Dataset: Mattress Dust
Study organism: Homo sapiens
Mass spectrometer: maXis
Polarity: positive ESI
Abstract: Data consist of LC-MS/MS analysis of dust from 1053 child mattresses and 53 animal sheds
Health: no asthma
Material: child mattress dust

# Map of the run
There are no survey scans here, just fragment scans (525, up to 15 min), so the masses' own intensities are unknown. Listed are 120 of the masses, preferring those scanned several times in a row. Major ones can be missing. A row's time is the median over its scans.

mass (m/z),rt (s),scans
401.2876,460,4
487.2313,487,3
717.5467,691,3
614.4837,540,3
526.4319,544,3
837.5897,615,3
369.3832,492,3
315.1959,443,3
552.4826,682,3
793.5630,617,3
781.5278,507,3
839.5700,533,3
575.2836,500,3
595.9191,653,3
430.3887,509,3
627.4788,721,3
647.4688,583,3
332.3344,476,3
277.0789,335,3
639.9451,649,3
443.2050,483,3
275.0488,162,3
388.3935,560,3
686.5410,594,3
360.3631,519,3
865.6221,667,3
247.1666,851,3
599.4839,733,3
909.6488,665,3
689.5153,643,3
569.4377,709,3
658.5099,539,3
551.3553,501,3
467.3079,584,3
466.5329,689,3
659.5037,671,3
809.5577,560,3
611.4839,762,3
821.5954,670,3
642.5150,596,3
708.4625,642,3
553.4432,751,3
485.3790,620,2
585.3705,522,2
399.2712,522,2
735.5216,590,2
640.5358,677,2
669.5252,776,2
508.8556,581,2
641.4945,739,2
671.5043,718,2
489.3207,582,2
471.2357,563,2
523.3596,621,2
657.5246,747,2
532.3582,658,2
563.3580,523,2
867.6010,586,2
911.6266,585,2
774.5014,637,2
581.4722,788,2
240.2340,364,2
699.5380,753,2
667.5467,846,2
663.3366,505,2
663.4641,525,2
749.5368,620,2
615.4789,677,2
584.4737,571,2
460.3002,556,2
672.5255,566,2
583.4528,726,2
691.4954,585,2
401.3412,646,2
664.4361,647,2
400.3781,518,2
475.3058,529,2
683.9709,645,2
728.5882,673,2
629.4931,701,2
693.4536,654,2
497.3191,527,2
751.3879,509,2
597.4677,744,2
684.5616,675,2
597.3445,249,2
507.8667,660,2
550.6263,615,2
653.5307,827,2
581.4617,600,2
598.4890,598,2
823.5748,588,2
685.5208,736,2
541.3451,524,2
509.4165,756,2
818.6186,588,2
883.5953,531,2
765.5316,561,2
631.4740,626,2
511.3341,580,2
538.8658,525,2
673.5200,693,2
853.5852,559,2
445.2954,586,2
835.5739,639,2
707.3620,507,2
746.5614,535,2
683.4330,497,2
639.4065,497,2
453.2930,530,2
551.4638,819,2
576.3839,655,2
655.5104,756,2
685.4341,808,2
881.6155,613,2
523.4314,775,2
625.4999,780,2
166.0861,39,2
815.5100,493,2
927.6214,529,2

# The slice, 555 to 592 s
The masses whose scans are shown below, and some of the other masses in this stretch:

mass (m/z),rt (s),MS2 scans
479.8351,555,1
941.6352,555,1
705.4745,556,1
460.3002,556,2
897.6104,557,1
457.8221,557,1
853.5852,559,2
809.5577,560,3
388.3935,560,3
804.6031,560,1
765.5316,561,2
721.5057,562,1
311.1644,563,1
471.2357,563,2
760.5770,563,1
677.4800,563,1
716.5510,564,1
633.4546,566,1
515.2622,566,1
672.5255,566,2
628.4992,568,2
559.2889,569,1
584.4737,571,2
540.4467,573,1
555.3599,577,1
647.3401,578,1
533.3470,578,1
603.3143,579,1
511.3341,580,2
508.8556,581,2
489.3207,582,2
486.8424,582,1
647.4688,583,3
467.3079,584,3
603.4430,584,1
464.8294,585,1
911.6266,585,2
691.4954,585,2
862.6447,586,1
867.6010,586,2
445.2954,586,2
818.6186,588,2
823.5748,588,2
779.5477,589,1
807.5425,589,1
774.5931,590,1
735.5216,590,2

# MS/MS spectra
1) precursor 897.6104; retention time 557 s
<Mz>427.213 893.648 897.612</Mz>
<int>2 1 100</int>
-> C44H90NaO16+; most likely C44H90O16 as [M+Na]+. No structure assigned. Likely class: Organooxygen compounds. Another ion of the same compound would help confirm this.

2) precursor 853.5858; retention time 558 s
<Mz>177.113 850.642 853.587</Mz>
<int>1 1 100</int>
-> C42H86NaO15+; most likely C42H86O15 as [M+Na]+. No structure assigned. Another ion of the same compound would help confirm this.

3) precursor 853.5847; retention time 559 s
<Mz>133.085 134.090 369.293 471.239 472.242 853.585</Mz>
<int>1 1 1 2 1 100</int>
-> Best ion formula, uncertain: C42H86NaO15+. Another ion of the same compound would help confirm this.

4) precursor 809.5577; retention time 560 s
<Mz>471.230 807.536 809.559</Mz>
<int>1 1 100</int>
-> Best ion formula, uncertain: C40H82NaO14+. Another ion of the same compound would help confirm this.

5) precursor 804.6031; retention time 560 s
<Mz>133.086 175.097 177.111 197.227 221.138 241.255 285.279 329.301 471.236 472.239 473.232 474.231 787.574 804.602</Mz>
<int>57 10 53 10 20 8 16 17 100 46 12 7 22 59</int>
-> Composition C40H86NO14+; not identified further. Likely class: Organooxygen compounds.
Annotated peaks: 133.086 C6H13O3+; 175.097 C8H15O4+; 197.227 C14H29+; 221.138 C10H21O5+; 241.255 C16H33O+; 285.279 C18H37O2+; 329.301 C20H41O3+; 787.574 C40H83O14+ (loss of NH3); 804.602 precursor

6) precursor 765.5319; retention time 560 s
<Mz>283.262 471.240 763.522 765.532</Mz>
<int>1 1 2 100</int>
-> Composition C38H78NaO13+; not identified further. Another ion of the same compound would help confirm this.
Annotated peaks: 283.262 C18H35O2+; 471.240 C20H39O12+; 765.532 precursor

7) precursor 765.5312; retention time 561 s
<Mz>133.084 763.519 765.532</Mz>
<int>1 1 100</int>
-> Best ion formula, uncertain: C38H78NaO13+. Another ion of the same compound would help confirm this.

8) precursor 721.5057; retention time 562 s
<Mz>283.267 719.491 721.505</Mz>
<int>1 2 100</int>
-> Best ion formula, uncertain: C36H74NaO12+. Another ion of the same compound would help confirm this.

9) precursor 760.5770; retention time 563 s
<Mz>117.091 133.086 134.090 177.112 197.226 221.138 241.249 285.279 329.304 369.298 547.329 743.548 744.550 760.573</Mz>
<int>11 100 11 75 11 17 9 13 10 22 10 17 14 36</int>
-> Tentatively CCCCCCCCCCCCCCOCCOCCOCCOCCOCCOCCOCCOCCOCCOCCOCCOCCO or a related isomer (C38H78O13, [M+NH4]+). Likely class: Organooxygen compounds.
Structure candidates for C38H78O13 [M+NH4]+, most likely first: CCCCCCCCCCCCCCOCCOCCOCCOCCOCCOCCOCCOCCOCCOCCOCCOCCO 0.38; something else 0.62
Annotated peaks: 117.091 C6H13O2+; 133.086 C6H13O3+; 197.226 C14H29+; 221.138 C10H21O5+; 285.279 C18H37O2+; 329.304 C20H41O3+; 369.298 C22H41O4+; 547.329 C24H51O13+; 743.548 C38H79O13+ (loss of NH3); 744.550 C37H78NO13+ (loss of CH4); 760.573 precursor

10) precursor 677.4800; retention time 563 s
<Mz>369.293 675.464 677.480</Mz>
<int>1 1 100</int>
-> Composition C34H70NaO11+; not identified further. Another ion of the same compound would help confirm this.

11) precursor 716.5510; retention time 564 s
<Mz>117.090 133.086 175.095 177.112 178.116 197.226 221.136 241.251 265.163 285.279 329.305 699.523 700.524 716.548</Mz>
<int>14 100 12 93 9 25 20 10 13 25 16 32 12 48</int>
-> C36H78NO12+; most likely C36H74O12 as [M+NH4]+. No structure assigned. Likely class: Organooxygen compounds.
Structure candidates for C36H74O12 [M+NH4]+, most likely first: CCCCCCCCCCCCCCOCCOCCOCCOCCOCCOCCOCCOCCOCCOCCOCCO 0.43; something else 0.57
Annotated peaks: 117.090 C6H13O2+; 133.086 C6H13O3+; 175.095 C8H15O4+; 197.226 C14H29+; 221.136 C10H21O5+; 241.251 C16H33O+; 265.163 C12H25O6+; 285.279 C18H37O2+; 329.305 C20H41O3+; 699.523 C36H75O12+ (loss of NH3); 716.548 precursor

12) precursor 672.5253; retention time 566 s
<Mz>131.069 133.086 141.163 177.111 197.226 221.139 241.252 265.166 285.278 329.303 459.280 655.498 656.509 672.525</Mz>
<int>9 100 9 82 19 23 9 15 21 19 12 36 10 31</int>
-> Tentatively CCCCCCCCCCCCCCOCCOCCOCCOCCOCCOCCOCCOCCOCCOCCO or a related isomer (C34H70O11, [M+NH4]+). Likely class: Organooxygen compounds.
Annotated peaks: 131.069 C6H11O3+; 133.086 C6H13O3+; 141.163 C10H21+; 197.226 C14H29+; 221.139 C10H21O5+; 241.252 C16H33O+; 265.166 C12H25O6+; 285.278 C18H37O2+; 329.303 C20H41O3+; 459.280 C20H43O11+; 655.498 C34H71O11+ (loss of NH3); 672.525 precursor

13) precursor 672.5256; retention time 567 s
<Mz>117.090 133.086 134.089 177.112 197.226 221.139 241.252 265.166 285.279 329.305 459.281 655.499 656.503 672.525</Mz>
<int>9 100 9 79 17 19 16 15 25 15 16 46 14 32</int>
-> Tentatively CCCCCCCCCCCCCCOCCOCCOCCOCCOCCOCCOCCOCCOCCOCCO or a related isomer (C34H70O11, [M+NH4]+). Likely class: Organooxygen compounds.
Annotated peaks: 117.090 C6H13O2+; 133.086 C6H13O3+; 197.226 C14H29+; 221.139 C10H21O5+; 241.252 C16H33O+; 265.166 C12H25O6+; 285.279 C18H37O2+; 329.305 C20H41O3+; 459.281 C20H43O11+; 655.499 C34H71O11+ (loss of NH3); 672.525 precursor

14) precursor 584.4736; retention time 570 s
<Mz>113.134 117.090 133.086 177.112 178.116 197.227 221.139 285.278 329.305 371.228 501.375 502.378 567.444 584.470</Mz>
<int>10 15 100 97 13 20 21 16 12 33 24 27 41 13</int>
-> Tentatively CCCCCCCCCCCCCCOCCOCCOCCOCCOCCOCCOCCOCCO or a related isomer (C30H62O9, [M+NH4]+). Likely class: Organooxygen compounds.
Annotated peaks: 113.134 C8H17+; 117.090 C6H13O2+; 133.086 C6H13O3+; 197.227 C14H29+; 221.139 C10H21O5+; 285.278 C18H37O2+; 371.228 C16H35O9+; 567.444 C30H63O9+ (loss of NH3); 584.470 precursor

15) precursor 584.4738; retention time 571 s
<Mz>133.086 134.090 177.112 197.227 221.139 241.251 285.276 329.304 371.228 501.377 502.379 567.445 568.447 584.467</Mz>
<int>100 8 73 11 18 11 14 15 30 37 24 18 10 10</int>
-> Tentatively CCCCCCCCCCCCCCOCCOCCOCCOCCOCCOCCOCCOCCO or a related isomer (C30H62O9, [M+NH4]+). Likely class: Organooxygen compounds.
Annotated peaks: 133.086 C6H13O3+; 197.227 C14H29+; 221.139 C10H21O5+; 241.251 C16H33O+; 285.276 C18H37O2+; 371.228 C16H35O9+; 567.445 C30H63O9+ (loss of NH3); 568.447 C29H62NO9+ (loss of CH4); 584.467 precursor

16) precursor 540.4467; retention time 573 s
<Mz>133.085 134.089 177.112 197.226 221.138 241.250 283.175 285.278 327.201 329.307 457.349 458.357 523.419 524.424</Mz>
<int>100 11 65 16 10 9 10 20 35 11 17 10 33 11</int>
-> C28H62NO8+; most likely C28H58O8 as [M+NH4]+. No structure assigned. Likely class: Organooxygen compounds. This scan alone may not settle the call.
Structure candidates for C28H58O8 [M+NH4]+, most likely first: CCCCCCCCCCCCCCOCCOCCOCCOCCOCCOCCOCCO 0.36; something else 0.64
Annotated peaks: 197.226 C14H29+; 241.250 C16H33O+; 283.175 C12H27O7+; 285.278 C18H37O2+; 327.201 C14H31O8+; 523.419 C28H59O8+ (loss of NH3)

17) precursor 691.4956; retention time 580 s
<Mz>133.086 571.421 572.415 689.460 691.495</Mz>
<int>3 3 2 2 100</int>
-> C35H72NaO11+; most likely C35H72O11 as [M+Na]+. No structure assigned. This scan alone may not settle the call.
Structure candidates for C35H72O11 [M+Na]+, most likely first: CCCCCCCCCCCCCCCOCCOCCOCCOCCOCCOCCOCCOCCOCCOCCO 0.32; CCCCCCCCCCCCCOCCOCCOCCOCCOCCOCCOCCOCCOCCOCCOCC 0.06; CCCCCCCCCCCCOCC(C)OCC(C)OCC(C)OCCOCCOCCOCCOCCOCCOCCO 0.03; something else 0.59
Annotated peaks: 133.086 C6H13O3+; 691.495 precursor

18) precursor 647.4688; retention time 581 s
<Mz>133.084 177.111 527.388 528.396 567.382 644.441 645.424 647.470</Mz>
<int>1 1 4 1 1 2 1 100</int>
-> C33H68NaO10+; most likely C33H68O10 as [M+Na]+. No structure assigned. This scan alone may not settle the call.
Structure candidates for C33H68O10 [M+Na]+, most likely first: CCCCCCCCCCCCCCCOCCOCCOCCOCCOCCOCCOCCOCCOCCO 0.28; CCCCCCCCCCCCCOCCOCCOCCOCCOCCOCCOCCOCCOCCOCC 0.08; CCCCCCCCCCCCOCC(C)OCC(C)OCC(C)OCCOCCOCCOCCOCCOCCO 0.04; something else 0.60

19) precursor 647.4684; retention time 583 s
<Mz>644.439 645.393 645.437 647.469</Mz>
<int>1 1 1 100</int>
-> Composition C33H68NaO10+; not identified further. Another ion of the same compound would help confirm this.

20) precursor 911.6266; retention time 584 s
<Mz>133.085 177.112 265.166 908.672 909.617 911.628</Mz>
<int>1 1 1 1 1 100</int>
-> Best ion formula, uncertain: C45H92NaO16+.
Structure candidates for C45H92O16 [M+Na]+, most likely first: CCCCCCCCCCCCCCCOCCOCCOCCOCCOCCOCCOCCOCCOCCOCCOCCOCCOCCOCCOCCO 0.41; something else 0.59
Annotated peaks: 133.085 C6H13O3+; 265.166 C12H25O6+; 911.628 precursor

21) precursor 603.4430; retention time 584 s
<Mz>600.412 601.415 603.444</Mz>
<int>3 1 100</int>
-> Best ion formula, uncertain: C31H64NaO9+. This scan alone may not settle the call.

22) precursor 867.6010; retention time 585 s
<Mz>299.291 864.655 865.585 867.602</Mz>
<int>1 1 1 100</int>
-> Best ion formula, uncertain: C43H88NaO15+. This scan alone may not settle the call.

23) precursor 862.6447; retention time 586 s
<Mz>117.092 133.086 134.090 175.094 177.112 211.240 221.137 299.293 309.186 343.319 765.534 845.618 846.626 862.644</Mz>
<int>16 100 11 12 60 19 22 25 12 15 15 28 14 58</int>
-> Tentatively CCCCCCCCCCCCCCCOCCOCCOCCOCCOCCOCCOCCOCCOCCOCCOCCOCCOCCOCCO or a related isomer (C43H88O15, [M+NH4]+). Likely class: Organooxygen compounds.
Structure candidates for C43H88O15 [M+NH4]+, most likely first: CCCCCCCCCCCCCCCOCCOCCOCCOCCOCCOCCOCCOCCOCCOCCOCCOCCOCCOCCO 0.29; something else 0.71
Annotated peaks: 117.092 C6H13O2+; 133.086 C6H13O3+; 211.240 C15H31+; 221.137 C10H21O5+; 299.293 C19H39O2+; 309.186 C21H25O2+; 343.319 C21H43O3+; 845.618 C43H89O15+ (loss of NH3); 862.644 precursor

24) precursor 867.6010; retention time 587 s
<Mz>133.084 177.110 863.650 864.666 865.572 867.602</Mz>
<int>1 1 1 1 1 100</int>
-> Elutes with scan 23, and the two masses fit one molecule, C43H88O15, as [M+NH4]+ there and [M+Na]+ here. The ion is then C43H88NaO15+.

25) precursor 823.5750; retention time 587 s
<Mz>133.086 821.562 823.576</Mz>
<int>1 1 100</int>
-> Best ion formula, uncertain: C41H84NaO14+. Another ion of the same compound would help confirm this.

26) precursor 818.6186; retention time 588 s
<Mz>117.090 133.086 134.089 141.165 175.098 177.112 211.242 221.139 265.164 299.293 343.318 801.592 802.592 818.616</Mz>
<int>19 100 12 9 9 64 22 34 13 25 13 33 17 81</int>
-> Tentatively CCCCCCCCCCCCCCCOCCOCCOCCOCCOCCOCCOCCOCCOCCOCCOCCOCCOCCO or a related isomer (C41H84O14, [M+NH4]+). Likely class: Organooxygen compounds.
Structure candidates for C41H84O14 [M+NH4]+, most likely first: CCCCCCCCCCCCCCCOCCOCCOCCOCCOCCOCCOCCOCCOCCOCCOCCOCCOCCO 0.38; something else 0.62
Annotated peaks: 117.090 C6H13O2+; 133.086 C6H13O3+; 141.165 C10H21+; 175.098 C8H15O4+; 211.242 C15H31+; 221.139 C10H21O5+; 265.164 C12H25O6+; 299.293 C19H39O2+; 343.318 C21H43O3+; 801.592 C41H85O14+ (loss of NH3); 802.592 C40H84NO14+ (loss of CH4); 818.616 precursor

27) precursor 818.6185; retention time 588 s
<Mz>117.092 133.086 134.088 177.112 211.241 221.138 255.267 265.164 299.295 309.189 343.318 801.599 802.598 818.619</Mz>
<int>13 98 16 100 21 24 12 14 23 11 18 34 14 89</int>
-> Tentatively CCCCCCCCCCCCCCCOCCOCCOCCOCCOCCOCCOCCOCCOCCOCCOCCOCCOCCO or a related isomer (C41H84O14, [M+NH4]+). Likely class: Organooxygen compounds.
Structure candidates for C41H84O14 [M+NH4]+, most likely first: CCCCCCCCCCCCCCCOCCOCCOCCOCCOCCOCCOCCOCCOCCOCCOCCOCCOCCO 0.38; something else 0.62
Annotated peaks: 117.092 C6H13O2+; 133.086 C6H13O3+; 211.241 C15H31+; 221.138 C10H21O5+; 255.267 C17H35O+; 265.164 C12H25O6+; 299.295 C19H39O2+; 309.189 C14H29O7+; 343.318 C21H43O3+; 801.599 C41H85O14+ (loss of NH3); 818.619 precursor

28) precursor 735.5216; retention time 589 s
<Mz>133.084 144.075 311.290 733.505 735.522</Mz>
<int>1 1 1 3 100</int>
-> Composition C37H76NaO12+; not identified further. Another ion of the same compound would help confirm this.

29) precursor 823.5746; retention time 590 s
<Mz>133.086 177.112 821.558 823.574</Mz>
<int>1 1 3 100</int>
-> Comes out with scan 26, and together they fit one molecule, C41H84O14, as [M+NH4]+ there and [M+Na]+ here. The ion is then C41H84NaO14+.

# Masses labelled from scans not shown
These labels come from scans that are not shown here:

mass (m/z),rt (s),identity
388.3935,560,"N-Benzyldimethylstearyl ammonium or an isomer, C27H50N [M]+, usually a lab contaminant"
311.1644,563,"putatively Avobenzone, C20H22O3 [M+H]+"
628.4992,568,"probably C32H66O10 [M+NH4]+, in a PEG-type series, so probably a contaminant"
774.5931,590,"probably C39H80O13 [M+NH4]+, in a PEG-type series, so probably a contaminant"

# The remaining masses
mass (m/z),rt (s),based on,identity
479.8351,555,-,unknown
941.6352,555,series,"likely an ethoxylated polymer, one of a series with steps of C2H4O"
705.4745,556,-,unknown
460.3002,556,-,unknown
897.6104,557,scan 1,"probably C44H90O16 [M+Na]+, in a PEG-type series, so probably a contaminant"
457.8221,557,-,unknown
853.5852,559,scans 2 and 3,"probably C42H86O15 [M+Na]+, in a PEG-type series, so probably a contaminant"
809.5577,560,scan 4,"tentatively C40H82NaO14+, in a PEG-type series, so probably a contaminant"
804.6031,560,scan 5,"C40H86NO14+, in a PEG-type series, so probably a contaminant"
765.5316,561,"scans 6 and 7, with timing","probably [M+Na]+ of the molecule that gives 760.5770 (C38H78O13), usually a lab contaminant"
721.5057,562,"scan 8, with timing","probably [M+Na]+ of the molecule that gives 716.5510 (C36H74O12), in a PEG-type series, so probably a contaminant"
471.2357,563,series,"likely an ethoxylated polymer, one of a series with steps of C2H4O"
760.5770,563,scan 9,"tentatively CCCCCCCCCCCCCCOCCOCCOCCOCCOCCOCCOCCOCCOCCOCCOCCOCCO or an isomer, C38H78O13 [M+NH4]+, usually a lab contaminant"
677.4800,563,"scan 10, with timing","probably [M+Na]+ of the molecule that gives 672.5255 (C34H70O11), usually a lab contaminant"
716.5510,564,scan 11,"probably C36H74O12 [M+NH4]+, in a PEG-type series, so probably a contaminant"
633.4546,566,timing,"probably [M+Na]+ of the molecule that gives 628.4992 (C32H66O10), in a PEG-type series, so probably a contaminant"
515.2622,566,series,"likely an ethoxylated polymer, one of a series with steps of C2H4O"
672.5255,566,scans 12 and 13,"tentatively CCCCCCCCCCCCCCOCCOCCOCCOCCOCCOCCOCCOCCOCCOCCO or an isomer, C34H70O11 [M+NH4]+, usually a lab contaminant"
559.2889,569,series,"likely an ethoxylated polymer, one of a series with steps of C2H4O"
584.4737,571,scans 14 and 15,"tentatively CCCCCCCCCCCCCCOCCOCCOCCOCCOCCOCCOCCOCCO or an isomer, C30H62O9 [M+NH4]+, usually a lab contaminant"
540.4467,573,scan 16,"probably C28H58O8 [M+NH4]+, in a PEG-type series, so probably a contaminant"
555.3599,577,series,"likely an ethoxylated polymer, one of a series with steps of C2H4O"
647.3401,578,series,"likely an ethoxylated polymer, one of a series with steps of C2H4O"
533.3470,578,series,"likely an ethoxylated polymer, one of a series with steps of C2H4O"
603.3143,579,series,"likely an ethoxylated polymer, one of a series with steps of C2H4O"
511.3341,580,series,"likely an ethoxylated polymer, one of a series with steps of C2H4O"
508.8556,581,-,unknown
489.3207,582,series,"likely an ethoxylated polymer, one of a series with steps of C2H4O"
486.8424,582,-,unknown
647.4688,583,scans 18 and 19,"probably C33H68O10 [M+Na]+, in a PEG-type series, so probably a contaminant"
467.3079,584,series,"likely an ethoxylated polymer, one of a series with steps of C2H4O"
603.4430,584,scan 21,"tentatively C31H64NaO9+, in a PEG-type series, so probably a contaminant"
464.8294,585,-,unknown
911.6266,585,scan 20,"tentatively C45H92NaO16+, in a PEG-type series, so probably a contaminant"
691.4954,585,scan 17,"probably C35H72O11 [M+Na]+, in a PEG-type series, so probably a contaminant"
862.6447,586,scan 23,"tentatively CCCCCCCCCCCCCCCOCCOCCOCCOCCOCCOCCOCCOCCOCCOCCOCCOCCOCCOCCO or an isomer, C43H88O15 [M+NH4]+, usually a lab contaminant"
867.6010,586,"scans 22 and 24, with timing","probably [M+Na]+ of the molecule that gives 862.6447 (C43H88O15), usually a lab contaminant"
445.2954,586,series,"likely an ethoxylated polymer, one of a series with steps of C2H4O"
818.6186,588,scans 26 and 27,"tentatively CCCCCCCCCCCCCCCOCCOCCOCCOCCOCCOCCOCCOCCOCCOCCOCCOCCOCCO or an isomer, C41H84O14 [M+NH4]+, usually a lab contaminant"
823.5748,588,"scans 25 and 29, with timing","probably [M+Na]+ of the molecule that gives 818.6186 (C41H84O14), usually a lab contaminant"
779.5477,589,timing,"probably [M+Na]+ of the molecule that gives 774.5931 (C39H80O13), in a PEG-type series, so probably a contaminant"
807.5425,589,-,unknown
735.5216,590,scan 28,"probably C37H76NaO12+, in a PEG-type series, so probably a contaminant"

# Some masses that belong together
- At 563 s, 2 masses probably come from one molecule, tentatively CCCCCCCCCCCCCCOCCOCCOCCOCCOCCOCCOCCOCCOCCOCCOCCOCCO or an isomer (C38H78O13), usually a lab contaminant: 760.5770 [M+NH4]+ and 765.5316 [M+Na]+.
- At 564 s, 2 masses probably come from one molecule, C36H74O12, in a PEG-type series, so probably a contaminant: 716.5510 [M+NH4]+ and 721.5057 [M+Na]+.
- At 566 s, 2 masses probably come from one molecule, tentatively CCCCCCCCCCCCCCOCCOCCOCCOCCOCCOCCOCCOCCOCCOCCO or an isomer (C34H70O11), usually a lab contaminant: 672.5255 [M+NH4]+ and 677.4800 [M+Na]+.
- At 568 s, 2 masses probably come from one molecule, C32H66O10, in a PEG-type series, so probably a contaminant: 628.4992 [M+NH4]+ and 633.4546 [M+Na]+.
- At 586 s, 2 masses probably come from one molecule, tentatively CCCCCCCCCCCCCCCOCCOCCOCCOCCOCCOCCOCCOCCOCCOCCOCCOCCOCCOCCO or an isomer (C43H88O15), usually a lab contaminant: 862.6447 [M+NH4]+ and 867.6010 [M+Na]+.
- At 588 s, 2 masses probably come from one molecule, tentatively CCCCCCCCCCCCCCCOCCOCCOCCOCCOCCOCCOCCOCCOCCOCCOCCOCCOCCO or an isomer (C41H84O14), usually a lab contaminant: 818.6186 [M+NH4]+ and 823.5748 [M+Na]+.
- At 590 s, 2 masses probably come from one molecule, C39H80O13, in a PEG-type series, so probably a contaminant: 774.5931 [M+NH4]+ and 779.5477 [M+Na]+.